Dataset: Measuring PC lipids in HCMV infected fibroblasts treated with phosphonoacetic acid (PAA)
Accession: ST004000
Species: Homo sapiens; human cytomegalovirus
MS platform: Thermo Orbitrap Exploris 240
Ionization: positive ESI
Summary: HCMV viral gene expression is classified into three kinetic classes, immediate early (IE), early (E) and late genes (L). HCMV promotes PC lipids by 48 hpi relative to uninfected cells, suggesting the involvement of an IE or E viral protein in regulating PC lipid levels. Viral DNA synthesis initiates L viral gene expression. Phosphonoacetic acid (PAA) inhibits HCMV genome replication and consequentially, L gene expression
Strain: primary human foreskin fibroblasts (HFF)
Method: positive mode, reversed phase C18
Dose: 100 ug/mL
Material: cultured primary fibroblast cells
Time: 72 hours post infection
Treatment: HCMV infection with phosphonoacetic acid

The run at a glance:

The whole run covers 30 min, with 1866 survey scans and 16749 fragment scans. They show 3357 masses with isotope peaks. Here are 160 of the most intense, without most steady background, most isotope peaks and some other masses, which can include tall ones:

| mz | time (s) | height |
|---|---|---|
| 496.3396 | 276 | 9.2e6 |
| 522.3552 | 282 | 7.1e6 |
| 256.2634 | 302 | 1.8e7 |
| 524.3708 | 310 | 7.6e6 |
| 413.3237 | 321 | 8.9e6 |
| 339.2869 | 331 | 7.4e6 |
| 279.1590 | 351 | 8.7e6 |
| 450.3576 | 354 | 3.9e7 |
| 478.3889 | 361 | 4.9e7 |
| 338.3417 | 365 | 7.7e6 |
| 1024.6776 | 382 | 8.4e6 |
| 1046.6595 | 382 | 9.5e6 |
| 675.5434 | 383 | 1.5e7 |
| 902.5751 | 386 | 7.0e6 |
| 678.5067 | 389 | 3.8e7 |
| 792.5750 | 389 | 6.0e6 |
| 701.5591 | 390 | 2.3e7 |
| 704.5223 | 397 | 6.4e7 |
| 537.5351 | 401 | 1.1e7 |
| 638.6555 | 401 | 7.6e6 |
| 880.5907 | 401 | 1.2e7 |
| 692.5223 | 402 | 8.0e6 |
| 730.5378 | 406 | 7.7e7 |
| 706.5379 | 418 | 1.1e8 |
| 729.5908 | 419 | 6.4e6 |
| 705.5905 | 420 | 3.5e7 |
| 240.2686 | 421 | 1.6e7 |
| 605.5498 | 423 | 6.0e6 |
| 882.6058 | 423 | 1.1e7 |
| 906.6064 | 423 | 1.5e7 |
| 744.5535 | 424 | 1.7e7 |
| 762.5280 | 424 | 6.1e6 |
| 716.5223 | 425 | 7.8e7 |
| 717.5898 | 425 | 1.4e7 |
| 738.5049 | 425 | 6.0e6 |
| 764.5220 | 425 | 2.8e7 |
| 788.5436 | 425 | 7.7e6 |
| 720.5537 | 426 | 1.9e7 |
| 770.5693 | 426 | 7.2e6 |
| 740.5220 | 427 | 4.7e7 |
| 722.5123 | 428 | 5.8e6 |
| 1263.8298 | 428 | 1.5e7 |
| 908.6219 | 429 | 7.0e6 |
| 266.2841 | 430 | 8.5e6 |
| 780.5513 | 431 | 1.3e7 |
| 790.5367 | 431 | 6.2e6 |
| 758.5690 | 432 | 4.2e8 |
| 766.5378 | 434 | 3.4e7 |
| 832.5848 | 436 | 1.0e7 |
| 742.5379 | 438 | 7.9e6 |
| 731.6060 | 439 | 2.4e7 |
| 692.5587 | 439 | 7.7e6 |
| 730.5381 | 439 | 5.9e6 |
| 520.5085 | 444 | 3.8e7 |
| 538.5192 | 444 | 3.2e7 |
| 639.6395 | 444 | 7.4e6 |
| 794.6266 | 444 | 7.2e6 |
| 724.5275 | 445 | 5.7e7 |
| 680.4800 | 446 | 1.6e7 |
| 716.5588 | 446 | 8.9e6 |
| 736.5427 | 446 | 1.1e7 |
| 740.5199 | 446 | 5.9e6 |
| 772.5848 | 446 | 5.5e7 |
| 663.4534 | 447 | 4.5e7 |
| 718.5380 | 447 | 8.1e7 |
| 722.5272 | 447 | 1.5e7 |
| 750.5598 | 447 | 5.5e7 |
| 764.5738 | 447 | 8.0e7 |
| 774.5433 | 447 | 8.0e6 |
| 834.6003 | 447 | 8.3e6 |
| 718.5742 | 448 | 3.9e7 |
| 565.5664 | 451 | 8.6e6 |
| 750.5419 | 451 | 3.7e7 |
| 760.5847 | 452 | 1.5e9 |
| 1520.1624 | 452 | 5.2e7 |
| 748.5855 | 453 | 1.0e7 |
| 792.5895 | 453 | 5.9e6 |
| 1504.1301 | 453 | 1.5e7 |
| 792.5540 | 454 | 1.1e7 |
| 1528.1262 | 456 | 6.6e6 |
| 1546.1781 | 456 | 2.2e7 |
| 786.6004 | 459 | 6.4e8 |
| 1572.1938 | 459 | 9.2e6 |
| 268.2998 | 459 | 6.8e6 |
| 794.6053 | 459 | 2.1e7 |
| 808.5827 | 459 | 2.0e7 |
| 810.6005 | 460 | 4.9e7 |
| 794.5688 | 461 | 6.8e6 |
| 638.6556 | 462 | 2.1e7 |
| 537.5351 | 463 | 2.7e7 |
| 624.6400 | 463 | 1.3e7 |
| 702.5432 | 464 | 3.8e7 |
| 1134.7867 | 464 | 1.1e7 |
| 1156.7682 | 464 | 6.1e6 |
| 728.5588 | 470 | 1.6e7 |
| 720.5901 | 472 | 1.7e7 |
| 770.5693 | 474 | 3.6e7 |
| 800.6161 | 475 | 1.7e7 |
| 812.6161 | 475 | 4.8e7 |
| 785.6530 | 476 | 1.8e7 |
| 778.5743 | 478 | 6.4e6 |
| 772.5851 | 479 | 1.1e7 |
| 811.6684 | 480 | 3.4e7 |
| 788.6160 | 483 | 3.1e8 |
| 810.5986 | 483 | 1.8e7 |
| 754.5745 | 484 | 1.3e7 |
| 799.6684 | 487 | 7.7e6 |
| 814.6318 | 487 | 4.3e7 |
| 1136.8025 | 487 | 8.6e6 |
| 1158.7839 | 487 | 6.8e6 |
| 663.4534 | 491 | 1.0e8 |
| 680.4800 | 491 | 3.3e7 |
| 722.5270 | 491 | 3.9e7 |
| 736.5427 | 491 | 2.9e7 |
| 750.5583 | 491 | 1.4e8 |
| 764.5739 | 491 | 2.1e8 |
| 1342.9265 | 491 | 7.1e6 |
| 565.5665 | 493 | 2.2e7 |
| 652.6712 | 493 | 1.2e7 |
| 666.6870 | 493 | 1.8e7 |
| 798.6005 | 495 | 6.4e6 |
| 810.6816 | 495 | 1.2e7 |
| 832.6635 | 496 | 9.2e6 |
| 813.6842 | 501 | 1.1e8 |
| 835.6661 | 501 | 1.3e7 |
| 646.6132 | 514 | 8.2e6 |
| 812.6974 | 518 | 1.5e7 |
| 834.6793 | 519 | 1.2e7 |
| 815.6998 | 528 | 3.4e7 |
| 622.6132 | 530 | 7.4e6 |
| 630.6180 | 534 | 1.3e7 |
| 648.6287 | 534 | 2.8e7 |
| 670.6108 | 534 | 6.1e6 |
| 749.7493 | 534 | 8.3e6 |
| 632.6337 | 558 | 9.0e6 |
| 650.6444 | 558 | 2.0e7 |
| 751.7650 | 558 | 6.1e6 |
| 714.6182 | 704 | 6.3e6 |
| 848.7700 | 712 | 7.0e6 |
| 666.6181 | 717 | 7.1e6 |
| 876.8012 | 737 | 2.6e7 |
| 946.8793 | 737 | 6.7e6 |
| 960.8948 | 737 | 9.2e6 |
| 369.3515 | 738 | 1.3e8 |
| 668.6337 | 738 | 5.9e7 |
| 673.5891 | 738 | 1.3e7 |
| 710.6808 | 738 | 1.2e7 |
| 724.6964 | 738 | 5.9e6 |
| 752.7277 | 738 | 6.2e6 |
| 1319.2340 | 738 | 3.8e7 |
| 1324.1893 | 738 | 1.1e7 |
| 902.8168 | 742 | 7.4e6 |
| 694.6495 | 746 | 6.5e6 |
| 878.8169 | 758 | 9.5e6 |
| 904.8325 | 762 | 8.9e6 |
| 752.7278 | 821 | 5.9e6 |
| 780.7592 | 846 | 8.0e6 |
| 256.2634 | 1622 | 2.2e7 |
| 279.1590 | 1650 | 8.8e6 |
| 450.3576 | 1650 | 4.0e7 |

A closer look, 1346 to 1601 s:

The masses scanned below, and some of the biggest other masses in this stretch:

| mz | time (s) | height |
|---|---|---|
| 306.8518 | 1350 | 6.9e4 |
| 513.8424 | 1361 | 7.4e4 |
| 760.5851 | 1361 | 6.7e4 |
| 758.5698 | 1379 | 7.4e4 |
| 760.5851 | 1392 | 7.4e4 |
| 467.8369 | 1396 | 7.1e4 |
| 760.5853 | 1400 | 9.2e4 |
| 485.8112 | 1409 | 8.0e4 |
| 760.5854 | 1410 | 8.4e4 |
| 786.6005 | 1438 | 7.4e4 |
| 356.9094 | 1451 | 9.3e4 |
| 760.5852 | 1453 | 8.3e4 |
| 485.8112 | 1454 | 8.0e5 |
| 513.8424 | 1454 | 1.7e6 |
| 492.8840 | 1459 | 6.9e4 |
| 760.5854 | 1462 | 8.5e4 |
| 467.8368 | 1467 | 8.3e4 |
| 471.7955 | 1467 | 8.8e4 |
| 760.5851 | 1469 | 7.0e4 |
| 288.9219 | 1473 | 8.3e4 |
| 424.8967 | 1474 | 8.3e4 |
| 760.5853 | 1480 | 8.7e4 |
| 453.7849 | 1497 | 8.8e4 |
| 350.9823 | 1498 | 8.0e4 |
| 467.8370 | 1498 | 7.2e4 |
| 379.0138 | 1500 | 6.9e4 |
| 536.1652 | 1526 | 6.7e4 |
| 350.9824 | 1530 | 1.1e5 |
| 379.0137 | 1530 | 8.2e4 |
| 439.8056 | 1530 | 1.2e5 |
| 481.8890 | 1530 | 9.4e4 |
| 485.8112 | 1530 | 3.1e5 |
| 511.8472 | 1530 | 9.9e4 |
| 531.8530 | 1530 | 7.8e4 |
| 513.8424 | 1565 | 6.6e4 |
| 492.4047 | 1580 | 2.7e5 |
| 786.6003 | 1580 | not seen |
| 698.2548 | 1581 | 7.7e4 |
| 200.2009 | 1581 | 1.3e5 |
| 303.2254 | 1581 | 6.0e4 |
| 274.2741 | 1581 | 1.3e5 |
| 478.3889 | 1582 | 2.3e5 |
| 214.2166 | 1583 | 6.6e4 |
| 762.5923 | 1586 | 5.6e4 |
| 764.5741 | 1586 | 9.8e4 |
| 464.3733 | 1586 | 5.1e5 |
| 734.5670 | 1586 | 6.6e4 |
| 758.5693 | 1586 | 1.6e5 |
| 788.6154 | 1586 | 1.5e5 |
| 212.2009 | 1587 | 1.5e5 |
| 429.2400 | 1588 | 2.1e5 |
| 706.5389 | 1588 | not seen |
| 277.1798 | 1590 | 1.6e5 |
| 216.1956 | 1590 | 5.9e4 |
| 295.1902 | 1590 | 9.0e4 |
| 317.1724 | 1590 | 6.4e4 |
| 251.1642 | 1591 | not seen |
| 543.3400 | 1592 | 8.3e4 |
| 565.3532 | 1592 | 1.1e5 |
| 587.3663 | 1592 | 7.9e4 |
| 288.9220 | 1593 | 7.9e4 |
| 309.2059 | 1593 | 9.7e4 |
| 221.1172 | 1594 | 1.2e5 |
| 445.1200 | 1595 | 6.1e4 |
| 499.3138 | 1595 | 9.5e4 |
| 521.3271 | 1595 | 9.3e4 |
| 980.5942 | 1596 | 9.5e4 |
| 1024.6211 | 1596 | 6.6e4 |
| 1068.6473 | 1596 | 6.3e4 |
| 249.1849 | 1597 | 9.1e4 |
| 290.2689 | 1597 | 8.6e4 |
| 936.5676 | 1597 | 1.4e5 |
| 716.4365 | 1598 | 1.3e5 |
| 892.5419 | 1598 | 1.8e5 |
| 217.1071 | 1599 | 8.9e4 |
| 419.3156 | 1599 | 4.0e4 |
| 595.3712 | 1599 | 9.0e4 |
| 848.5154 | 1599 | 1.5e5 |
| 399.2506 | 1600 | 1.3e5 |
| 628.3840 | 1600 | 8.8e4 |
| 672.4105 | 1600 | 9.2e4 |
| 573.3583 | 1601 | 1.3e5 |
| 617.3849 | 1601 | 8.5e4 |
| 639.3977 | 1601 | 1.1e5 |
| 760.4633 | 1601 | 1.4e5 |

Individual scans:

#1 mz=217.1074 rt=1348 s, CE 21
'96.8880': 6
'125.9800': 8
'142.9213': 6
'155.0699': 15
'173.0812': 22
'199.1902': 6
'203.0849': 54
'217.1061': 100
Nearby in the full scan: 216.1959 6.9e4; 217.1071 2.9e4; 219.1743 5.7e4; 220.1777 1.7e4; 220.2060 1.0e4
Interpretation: No confident match or formula.

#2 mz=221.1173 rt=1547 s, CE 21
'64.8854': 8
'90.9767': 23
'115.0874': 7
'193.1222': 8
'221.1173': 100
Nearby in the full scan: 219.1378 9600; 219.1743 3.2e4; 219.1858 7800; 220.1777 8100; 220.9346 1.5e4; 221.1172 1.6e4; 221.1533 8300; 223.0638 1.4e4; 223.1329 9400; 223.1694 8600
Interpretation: Tentative composition C13H17O3+. Possibly formed in the source. The spectrum may be mixed.

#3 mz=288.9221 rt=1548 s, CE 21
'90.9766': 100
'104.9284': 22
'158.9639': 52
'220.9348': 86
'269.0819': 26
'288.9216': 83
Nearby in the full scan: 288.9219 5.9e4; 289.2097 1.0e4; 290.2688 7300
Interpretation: Likely inorganic or metal-containing ion.

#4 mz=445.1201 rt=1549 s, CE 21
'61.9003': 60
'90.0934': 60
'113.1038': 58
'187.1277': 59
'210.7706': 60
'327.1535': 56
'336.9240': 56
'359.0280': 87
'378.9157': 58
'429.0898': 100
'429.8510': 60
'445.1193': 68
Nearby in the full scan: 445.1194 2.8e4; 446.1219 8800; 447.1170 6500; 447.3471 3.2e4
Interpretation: Likely siloxane background ion. This scan alone may not settle the call.

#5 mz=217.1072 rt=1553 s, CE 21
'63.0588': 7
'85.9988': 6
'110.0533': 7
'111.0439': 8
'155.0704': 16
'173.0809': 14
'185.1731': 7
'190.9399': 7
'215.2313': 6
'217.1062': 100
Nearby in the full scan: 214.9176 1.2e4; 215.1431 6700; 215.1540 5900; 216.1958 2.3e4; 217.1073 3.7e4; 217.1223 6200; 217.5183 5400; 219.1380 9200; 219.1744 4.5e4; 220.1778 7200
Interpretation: Tentative composition C10H17O5+. This scan alone may not settle the call.
Candidates for C10H16O5 [M+H]+, with the chance of each:
  CC1OC2OC(C)C3OC(C)OC3C2O1: 0.19
  none of these: 0.81
Peak formulas, by exact mass:
  m/z 111.0439 C6H7O2+
  m/z 155.0704 C8H11O3+
  m/z 173.0809 C8H13O4+
  m/z 217.1062 C10H17O5+ (precursor)

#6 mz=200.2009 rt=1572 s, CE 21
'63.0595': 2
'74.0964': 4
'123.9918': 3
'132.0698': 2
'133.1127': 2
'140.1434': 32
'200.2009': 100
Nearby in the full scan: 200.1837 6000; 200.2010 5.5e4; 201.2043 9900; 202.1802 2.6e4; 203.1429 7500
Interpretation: Ion formula C12H26NO+; adduct and structure open.
Peak formulas, by exact mass:
  m/z 74.0964 C4H12N+
  m/z 140.1434 C9H18N+
  m/z 200.2009 C12H26NO+ (precursor)

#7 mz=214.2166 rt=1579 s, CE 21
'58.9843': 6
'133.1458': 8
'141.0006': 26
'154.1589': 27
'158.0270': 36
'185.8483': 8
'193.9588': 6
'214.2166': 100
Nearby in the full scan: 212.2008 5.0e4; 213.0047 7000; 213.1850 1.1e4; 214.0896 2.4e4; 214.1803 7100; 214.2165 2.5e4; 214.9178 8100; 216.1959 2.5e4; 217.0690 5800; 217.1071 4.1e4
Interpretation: Tentative composition C13H28NO+. The spectrum may be mixed.

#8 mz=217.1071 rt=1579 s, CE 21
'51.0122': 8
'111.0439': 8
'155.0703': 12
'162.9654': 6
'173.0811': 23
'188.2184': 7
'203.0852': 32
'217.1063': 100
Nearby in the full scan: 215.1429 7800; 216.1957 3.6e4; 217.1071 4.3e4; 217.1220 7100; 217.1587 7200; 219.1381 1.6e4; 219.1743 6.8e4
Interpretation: Tentative composition C10H17O5+. This scan alone may not settle the call.

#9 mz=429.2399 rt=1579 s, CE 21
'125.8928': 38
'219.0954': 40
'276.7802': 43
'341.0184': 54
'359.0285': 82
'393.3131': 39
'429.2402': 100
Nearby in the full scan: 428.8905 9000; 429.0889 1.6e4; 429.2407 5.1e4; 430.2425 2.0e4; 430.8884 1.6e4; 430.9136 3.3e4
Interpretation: Likely siloxane background ion. This scan alone may not settle the call.

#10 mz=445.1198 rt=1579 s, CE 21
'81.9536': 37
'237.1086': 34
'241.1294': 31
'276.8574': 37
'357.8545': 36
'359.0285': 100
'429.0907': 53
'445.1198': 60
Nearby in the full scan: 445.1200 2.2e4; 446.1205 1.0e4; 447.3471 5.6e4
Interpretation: Likely siloxane background ion. This scan alone may not settle the call.

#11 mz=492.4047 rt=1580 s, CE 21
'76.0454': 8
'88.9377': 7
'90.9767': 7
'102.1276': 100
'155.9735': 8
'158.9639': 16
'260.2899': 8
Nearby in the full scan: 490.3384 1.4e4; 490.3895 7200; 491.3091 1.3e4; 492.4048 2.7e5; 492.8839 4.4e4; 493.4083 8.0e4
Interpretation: Tentative composition C30H54NO4+.
Peak formulas, by exact mass:
  m/z 102.1276 C6H16N+

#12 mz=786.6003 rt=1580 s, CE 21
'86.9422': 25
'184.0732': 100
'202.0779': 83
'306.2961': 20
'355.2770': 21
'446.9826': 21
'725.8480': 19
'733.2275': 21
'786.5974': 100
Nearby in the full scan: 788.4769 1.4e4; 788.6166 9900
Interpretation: Fragments are those of a phosphatidylcholine. Mass fits PC 36:2, C44H84NO8P, as [M+H]+.
Peak formulas, by exact mass:
  m/z 184.0732 C5H15NO4P+
  m/z 786.5974 C44H85NO8P+ (precursor)

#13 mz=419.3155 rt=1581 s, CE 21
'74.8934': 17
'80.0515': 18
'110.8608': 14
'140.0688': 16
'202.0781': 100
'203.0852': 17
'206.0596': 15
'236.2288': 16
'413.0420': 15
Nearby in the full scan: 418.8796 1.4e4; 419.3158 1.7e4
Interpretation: Tentative formulas, best first: C26H43O4+ 0.36.

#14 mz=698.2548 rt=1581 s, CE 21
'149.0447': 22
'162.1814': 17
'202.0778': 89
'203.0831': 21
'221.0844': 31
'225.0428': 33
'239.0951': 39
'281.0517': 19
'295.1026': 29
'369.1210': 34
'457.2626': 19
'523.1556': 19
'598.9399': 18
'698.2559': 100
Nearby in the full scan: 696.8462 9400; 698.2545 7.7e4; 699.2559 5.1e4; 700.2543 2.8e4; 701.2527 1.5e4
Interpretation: Likely siloxane background ion. This scan alone may not settle the call.

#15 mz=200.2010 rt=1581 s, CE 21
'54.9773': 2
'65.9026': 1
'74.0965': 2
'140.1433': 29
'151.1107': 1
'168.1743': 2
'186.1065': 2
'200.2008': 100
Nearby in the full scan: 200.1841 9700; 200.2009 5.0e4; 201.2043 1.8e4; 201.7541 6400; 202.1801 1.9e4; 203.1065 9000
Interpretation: No annotation.

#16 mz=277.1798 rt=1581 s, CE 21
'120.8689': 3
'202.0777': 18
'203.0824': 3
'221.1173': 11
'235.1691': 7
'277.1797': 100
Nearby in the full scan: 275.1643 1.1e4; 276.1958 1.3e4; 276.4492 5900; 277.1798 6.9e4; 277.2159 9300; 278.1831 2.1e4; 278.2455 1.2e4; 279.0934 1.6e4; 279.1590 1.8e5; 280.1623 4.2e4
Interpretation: Ion formula C17H25O3+; adduct and structure open. This scan alone may not settle the call.

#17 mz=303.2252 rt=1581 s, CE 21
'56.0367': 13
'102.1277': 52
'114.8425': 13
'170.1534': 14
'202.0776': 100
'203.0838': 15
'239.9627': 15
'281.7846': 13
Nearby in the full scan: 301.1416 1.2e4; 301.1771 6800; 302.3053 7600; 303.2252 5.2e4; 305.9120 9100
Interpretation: Unassigned.

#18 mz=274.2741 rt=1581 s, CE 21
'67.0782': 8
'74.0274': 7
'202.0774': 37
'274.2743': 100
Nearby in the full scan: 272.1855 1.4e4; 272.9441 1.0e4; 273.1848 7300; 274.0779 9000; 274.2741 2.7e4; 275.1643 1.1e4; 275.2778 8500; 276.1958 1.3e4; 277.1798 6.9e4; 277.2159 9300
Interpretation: Tentative composition C16H36NO2+.

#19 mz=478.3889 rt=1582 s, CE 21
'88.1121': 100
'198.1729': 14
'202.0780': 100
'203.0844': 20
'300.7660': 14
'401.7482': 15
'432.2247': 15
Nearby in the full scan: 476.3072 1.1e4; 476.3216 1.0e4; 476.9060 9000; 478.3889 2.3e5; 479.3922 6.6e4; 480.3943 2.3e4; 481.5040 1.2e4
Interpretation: Tentative composition C29H52NO4+.

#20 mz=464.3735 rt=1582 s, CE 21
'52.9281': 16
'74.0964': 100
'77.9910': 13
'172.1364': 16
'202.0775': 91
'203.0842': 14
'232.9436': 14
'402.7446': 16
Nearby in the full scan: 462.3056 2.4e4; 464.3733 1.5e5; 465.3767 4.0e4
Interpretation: Tentative composition C28H50NO4+. This scan alone may not settle the call.

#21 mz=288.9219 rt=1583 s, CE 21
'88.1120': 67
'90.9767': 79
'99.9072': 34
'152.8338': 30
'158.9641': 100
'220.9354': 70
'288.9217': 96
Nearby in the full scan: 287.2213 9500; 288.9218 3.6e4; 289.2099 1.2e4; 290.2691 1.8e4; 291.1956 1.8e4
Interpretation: Likely inorganic or metal-containing ion.

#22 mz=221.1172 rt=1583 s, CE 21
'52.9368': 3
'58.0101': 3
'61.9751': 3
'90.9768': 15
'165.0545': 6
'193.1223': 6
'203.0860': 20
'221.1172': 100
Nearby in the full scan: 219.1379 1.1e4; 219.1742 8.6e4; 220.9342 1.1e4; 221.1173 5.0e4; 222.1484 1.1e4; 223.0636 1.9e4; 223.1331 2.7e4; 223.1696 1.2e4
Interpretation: Tentative composition C13H17O3+. This scan alone may not settle the call.

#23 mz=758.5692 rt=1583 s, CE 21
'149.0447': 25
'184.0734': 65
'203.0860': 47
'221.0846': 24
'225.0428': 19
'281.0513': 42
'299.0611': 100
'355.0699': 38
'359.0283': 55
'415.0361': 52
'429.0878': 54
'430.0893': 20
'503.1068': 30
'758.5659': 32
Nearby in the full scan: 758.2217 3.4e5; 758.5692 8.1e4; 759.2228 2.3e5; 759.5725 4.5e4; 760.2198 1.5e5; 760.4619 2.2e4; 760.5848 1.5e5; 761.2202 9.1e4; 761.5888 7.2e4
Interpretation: Unknown. The spectrum may be mixed.

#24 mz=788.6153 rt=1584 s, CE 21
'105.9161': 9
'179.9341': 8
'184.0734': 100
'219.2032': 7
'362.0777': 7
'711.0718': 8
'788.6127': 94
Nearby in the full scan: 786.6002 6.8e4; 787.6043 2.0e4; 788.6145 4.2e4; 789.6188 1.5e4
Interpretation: phosphatidylcholine; PC 36:1; C44H86NO8P; [M+H]+.
Peak formulas, by exact mass:
  m/z 184.0734 C5H15NO4P+
  m/z 788.6127 C44H87NO8P+ (precursor)

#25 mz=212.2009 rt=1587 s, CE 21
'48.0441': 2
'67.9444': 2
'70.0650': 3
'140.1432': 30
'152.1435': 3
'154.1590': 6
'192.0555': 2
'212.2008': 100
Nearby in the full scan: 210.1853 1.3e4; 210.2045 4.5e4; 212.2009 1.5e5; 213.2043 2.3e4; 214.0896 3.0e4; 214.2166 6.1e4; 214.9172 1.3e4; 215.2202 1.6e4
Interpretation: Ion formula C13H26NO+; adduct and structure open.
Peak formulas, by exact mass:
  m/z 48.0441 CH6NO+
  m/z 70.0650 C4H8N+
  m/z 140.1432 C9H18N+
  m/z 152.1435 C10H18N+
  m/z 154.1590 C10H20N+
  m/z 212.2008 C13H26NO+ (precursor)

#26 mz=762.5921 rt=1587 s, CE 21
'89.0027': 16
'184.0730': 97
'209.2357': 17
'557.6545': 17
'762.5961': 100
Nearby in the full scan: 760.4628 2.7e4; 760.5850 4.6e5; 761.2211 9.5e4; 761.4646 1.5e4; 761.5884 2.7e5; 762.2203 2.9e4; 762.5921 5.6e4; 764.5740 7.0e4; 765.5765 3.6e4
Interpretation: Likely the lipid PC 34:1 (C42H82NO8P, [M+H]+). What was isolated is the M+2 isotope of that ion.

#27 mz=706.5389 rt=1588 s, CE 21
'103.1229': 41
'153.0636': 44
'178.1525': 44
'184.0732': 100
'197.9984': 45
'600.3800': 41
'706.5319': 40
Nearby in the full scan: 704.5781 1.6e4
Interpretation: Fragments are those of a phosphatidylcholine. Mass fits PC 30:0, C38H76NO8P, as [M+H]+.
Peak formulas, by exact mass:
  m/z 184.0732 C5H15NO4P+
  m/z 706.5319 C38H77NO8P+ (precursor)

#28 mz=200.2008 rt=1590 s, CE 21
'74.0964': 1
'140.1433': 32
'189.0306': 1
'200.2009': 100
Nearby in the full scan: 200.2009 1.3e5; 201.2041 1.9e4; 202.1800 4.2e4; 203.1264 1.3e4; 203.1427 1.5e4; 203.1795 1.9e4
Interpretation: Ion formula C12H26NO+; adduct and structure open.
Peak formulas, by exact mass:
  m/z 140.1433 C9H18N+
  m/z 200.2009 C12H26NO+ (precursor)

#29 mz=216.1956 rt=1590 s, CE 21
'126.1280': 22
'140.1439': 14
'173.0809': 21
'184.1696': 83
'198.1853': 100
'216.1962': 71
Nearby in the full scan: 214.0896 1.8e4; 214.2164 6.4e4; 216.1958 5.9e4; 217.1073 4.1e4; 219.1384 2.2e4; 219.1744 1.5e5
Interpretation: Likely formula C12H25NO2 ([M+H]+, ion C12H26NO2+).
Peak formulas, by exact mass:
  m/z 126.1280 C8H16N+
  m/z 140.1439 C9H18N+
  m/z 184.1696 C11H22NO+
  m/z 198.1853 C12H24NO+
  m/z 216.1962 C12H26NO2+ (precursor)

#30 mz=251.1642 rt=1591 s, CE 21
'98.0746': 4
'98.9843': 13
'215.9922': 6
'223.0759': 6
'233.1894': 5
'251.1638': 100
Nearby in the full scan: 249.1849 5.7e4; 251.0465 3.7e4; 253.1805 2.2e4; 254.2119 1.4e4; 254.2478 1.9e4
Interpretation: Tentative composition C15H23O3+.

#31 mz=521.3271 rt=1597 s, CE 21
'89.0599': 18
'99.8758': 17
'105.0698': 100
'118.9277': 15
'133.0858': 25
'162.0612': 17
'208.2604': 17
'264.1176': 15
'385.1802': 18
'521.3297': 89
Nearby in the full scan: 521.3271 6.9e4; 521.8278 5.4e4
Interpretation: Unassigned.

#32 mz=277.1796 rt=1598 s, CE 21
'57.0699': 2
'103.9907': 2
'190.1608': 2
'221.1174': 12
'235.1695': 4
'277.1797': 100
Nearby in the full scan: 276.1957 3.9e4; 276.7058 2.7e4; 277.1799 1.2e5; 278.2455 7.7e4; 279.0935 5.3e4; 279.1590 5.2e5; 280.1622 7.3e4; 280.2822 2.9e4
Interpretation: Ion formula C17H25O3+; adduct and structure open.
Candidates for C17H24O3 [M+H]+, with the chance of each:
  (2,6-ditert-butyl-4-formylphenyl) acetate, CC(=O)Oc1c(C(C)(C)C)cc(C=O)cc1C(C)(C)C: 0.14
  none of these: 0.86
Peak formulas, by exact mass:
  m/z 57.0699 C4H9+
  m/z 221.1174 C13H17O3+
  m/z 235.1695 C15H23O2+
  m/z 277.1797 C17H25O3+ (precursor)

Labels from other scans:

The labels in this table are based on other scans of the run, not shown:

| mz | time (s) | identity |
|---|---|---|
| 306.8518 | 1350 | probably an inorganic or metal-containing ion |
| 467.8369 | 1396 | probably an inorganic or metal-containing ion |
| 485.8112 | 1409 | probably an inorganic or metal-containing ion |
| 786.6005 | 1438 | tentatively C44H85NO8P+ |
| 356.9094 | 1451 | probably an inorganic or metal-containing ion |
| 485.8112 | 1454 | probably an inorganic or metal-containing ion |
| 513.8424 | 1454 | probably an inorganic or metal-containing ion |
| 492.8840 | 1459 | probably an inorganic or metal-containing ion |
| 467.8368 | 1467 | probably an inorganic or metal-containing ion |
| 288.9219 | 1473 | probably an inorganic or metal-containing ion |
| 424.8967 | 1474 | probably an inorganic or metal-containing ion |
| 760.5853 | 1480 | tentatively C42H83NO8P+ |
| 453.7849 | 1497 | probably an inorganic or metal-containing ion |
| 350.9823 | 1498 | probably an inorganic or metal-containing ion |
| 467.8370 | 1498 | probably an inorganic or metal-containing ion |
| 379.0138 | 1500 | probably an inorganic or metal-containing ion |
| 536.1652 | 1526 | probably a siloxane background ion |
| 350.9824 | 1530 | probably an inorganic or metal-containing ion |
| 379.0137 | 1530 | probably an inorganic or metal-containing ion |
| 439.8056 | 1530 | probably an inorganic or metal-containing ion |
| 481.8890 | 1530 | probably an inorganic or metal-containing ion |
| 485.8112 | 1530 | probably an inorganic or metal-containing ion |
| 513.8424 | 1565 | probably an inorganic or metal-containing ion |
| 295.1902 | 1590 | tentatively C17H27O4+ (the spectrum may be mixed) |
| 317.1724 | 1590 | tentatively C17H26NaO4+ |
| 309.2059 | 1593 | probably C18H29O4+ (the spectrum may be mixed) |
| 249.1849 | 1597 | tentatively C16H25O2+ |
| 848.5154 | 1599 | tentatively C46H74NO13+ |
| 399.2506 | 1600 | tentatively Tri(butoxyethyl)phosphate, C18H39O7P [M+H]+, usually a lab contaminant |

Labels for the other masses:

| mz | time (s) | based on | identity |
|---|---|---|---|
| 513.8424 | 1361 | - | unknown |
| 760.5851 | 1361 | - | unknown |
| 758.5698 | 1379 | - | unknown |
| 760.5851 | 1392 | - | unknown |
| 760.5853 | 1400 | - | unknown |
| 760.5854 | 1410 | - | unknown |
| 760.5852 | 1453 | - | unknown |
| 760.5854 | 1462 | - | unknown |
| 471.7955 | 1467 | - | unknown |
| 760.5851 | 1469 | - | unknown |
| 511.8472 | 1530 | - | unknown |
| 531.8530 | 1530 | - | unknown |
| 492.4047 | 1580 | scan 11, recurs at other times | tentatively C30H54NO4+ (perhaps background, or a peak's tail) |
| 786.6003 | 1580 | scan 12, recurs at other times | PC 36:2, C44H84NO8P [M+H]+ (not in the survey scan, so doubtful) (perhaps background, or a peak's tail) |
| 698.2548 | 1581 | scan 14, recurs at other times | probably a siloxane background ion (perhaps background, or a peak's tail) |
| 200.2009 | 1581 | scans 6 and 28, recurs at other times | C12H26NO+ (perhaps background, or a peak's tail) |
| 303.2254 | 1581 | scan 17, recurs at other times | unknown (perhaps background, or a peak's tail) |
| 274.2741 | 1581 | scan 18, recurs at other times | tentatively C16H36NO2+ (perhaps background, or a peak's tail) |
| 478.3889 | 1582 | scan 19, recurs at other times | tentatively C29H52NO4+ (perhaps background, or a peak's tail) |
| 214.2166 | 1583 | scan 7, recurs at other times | tentatively C13H28NO+ (the spectrum may be mixed) (perhaps background, or a peak's tail) |
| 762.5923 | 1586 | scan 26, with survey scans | probably an isotope peak of 760.5852 |
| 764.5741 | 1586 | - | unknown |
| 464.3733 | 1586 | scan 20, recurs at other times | tentatively C28H50NO4+ (perhaps background, or a peak's tail) |
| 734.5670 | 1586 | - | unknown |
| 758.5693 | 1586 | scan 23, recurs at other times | unknown (perhaps background, or a peak's tail) |
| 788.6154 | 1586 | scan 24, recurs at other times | PC 36:1, C44H86NO8P [M+H]+ (perhaps background, or a peak's tail) |
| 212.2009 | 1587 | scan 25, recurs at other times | C13H26NO+ (perhaps background, or a peak's tail) |
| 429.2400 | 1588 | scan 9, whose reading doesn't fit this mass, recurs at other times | unknown (perhaps background, or a peak's tail) |
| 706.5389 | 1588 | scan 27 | PC 30:0, C38H76NO8P [M+H]+ (not in the survey scan, so doubtful) |
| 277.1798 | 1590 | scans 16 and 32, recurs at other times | probably C17H25O3+ (perhaps background, or a peak's tail) |
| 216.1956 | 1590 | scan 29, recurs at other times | probably C12H25NO2 [M+H]+ (perhaps background, or a peak's tail) |
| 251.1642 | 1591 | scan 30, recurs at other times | tentatively C15H23O3+ (not in the survey scan, so doubtful) (perhaps background, or a peak's tail) |
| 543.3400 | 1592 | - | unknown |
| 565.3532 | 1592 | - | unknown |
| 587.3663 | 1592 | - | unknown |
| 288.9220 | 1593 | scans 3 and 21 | probably an inorganic or metal-containing ion |
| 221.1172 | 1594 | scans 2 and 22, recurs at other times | tentatively C13H17O3+ (the spectrum may be mixed) (perhaps background, or a peak's tail) |
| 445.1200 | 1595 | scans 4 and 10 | probably a siloxane background ion |
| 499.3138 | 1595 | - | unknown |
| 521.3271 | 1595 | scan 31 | unknown |
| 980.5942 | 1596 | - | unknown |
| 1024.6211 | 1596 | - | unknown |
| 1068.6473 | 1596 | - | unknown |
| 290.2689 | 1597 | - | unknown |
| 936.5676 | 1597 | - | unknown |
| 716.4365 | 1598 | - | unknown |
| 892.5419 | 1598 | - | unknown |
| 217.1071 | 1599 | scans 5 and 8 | tentatively C10H17O5+ |
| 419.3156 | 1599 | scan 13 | unknown |
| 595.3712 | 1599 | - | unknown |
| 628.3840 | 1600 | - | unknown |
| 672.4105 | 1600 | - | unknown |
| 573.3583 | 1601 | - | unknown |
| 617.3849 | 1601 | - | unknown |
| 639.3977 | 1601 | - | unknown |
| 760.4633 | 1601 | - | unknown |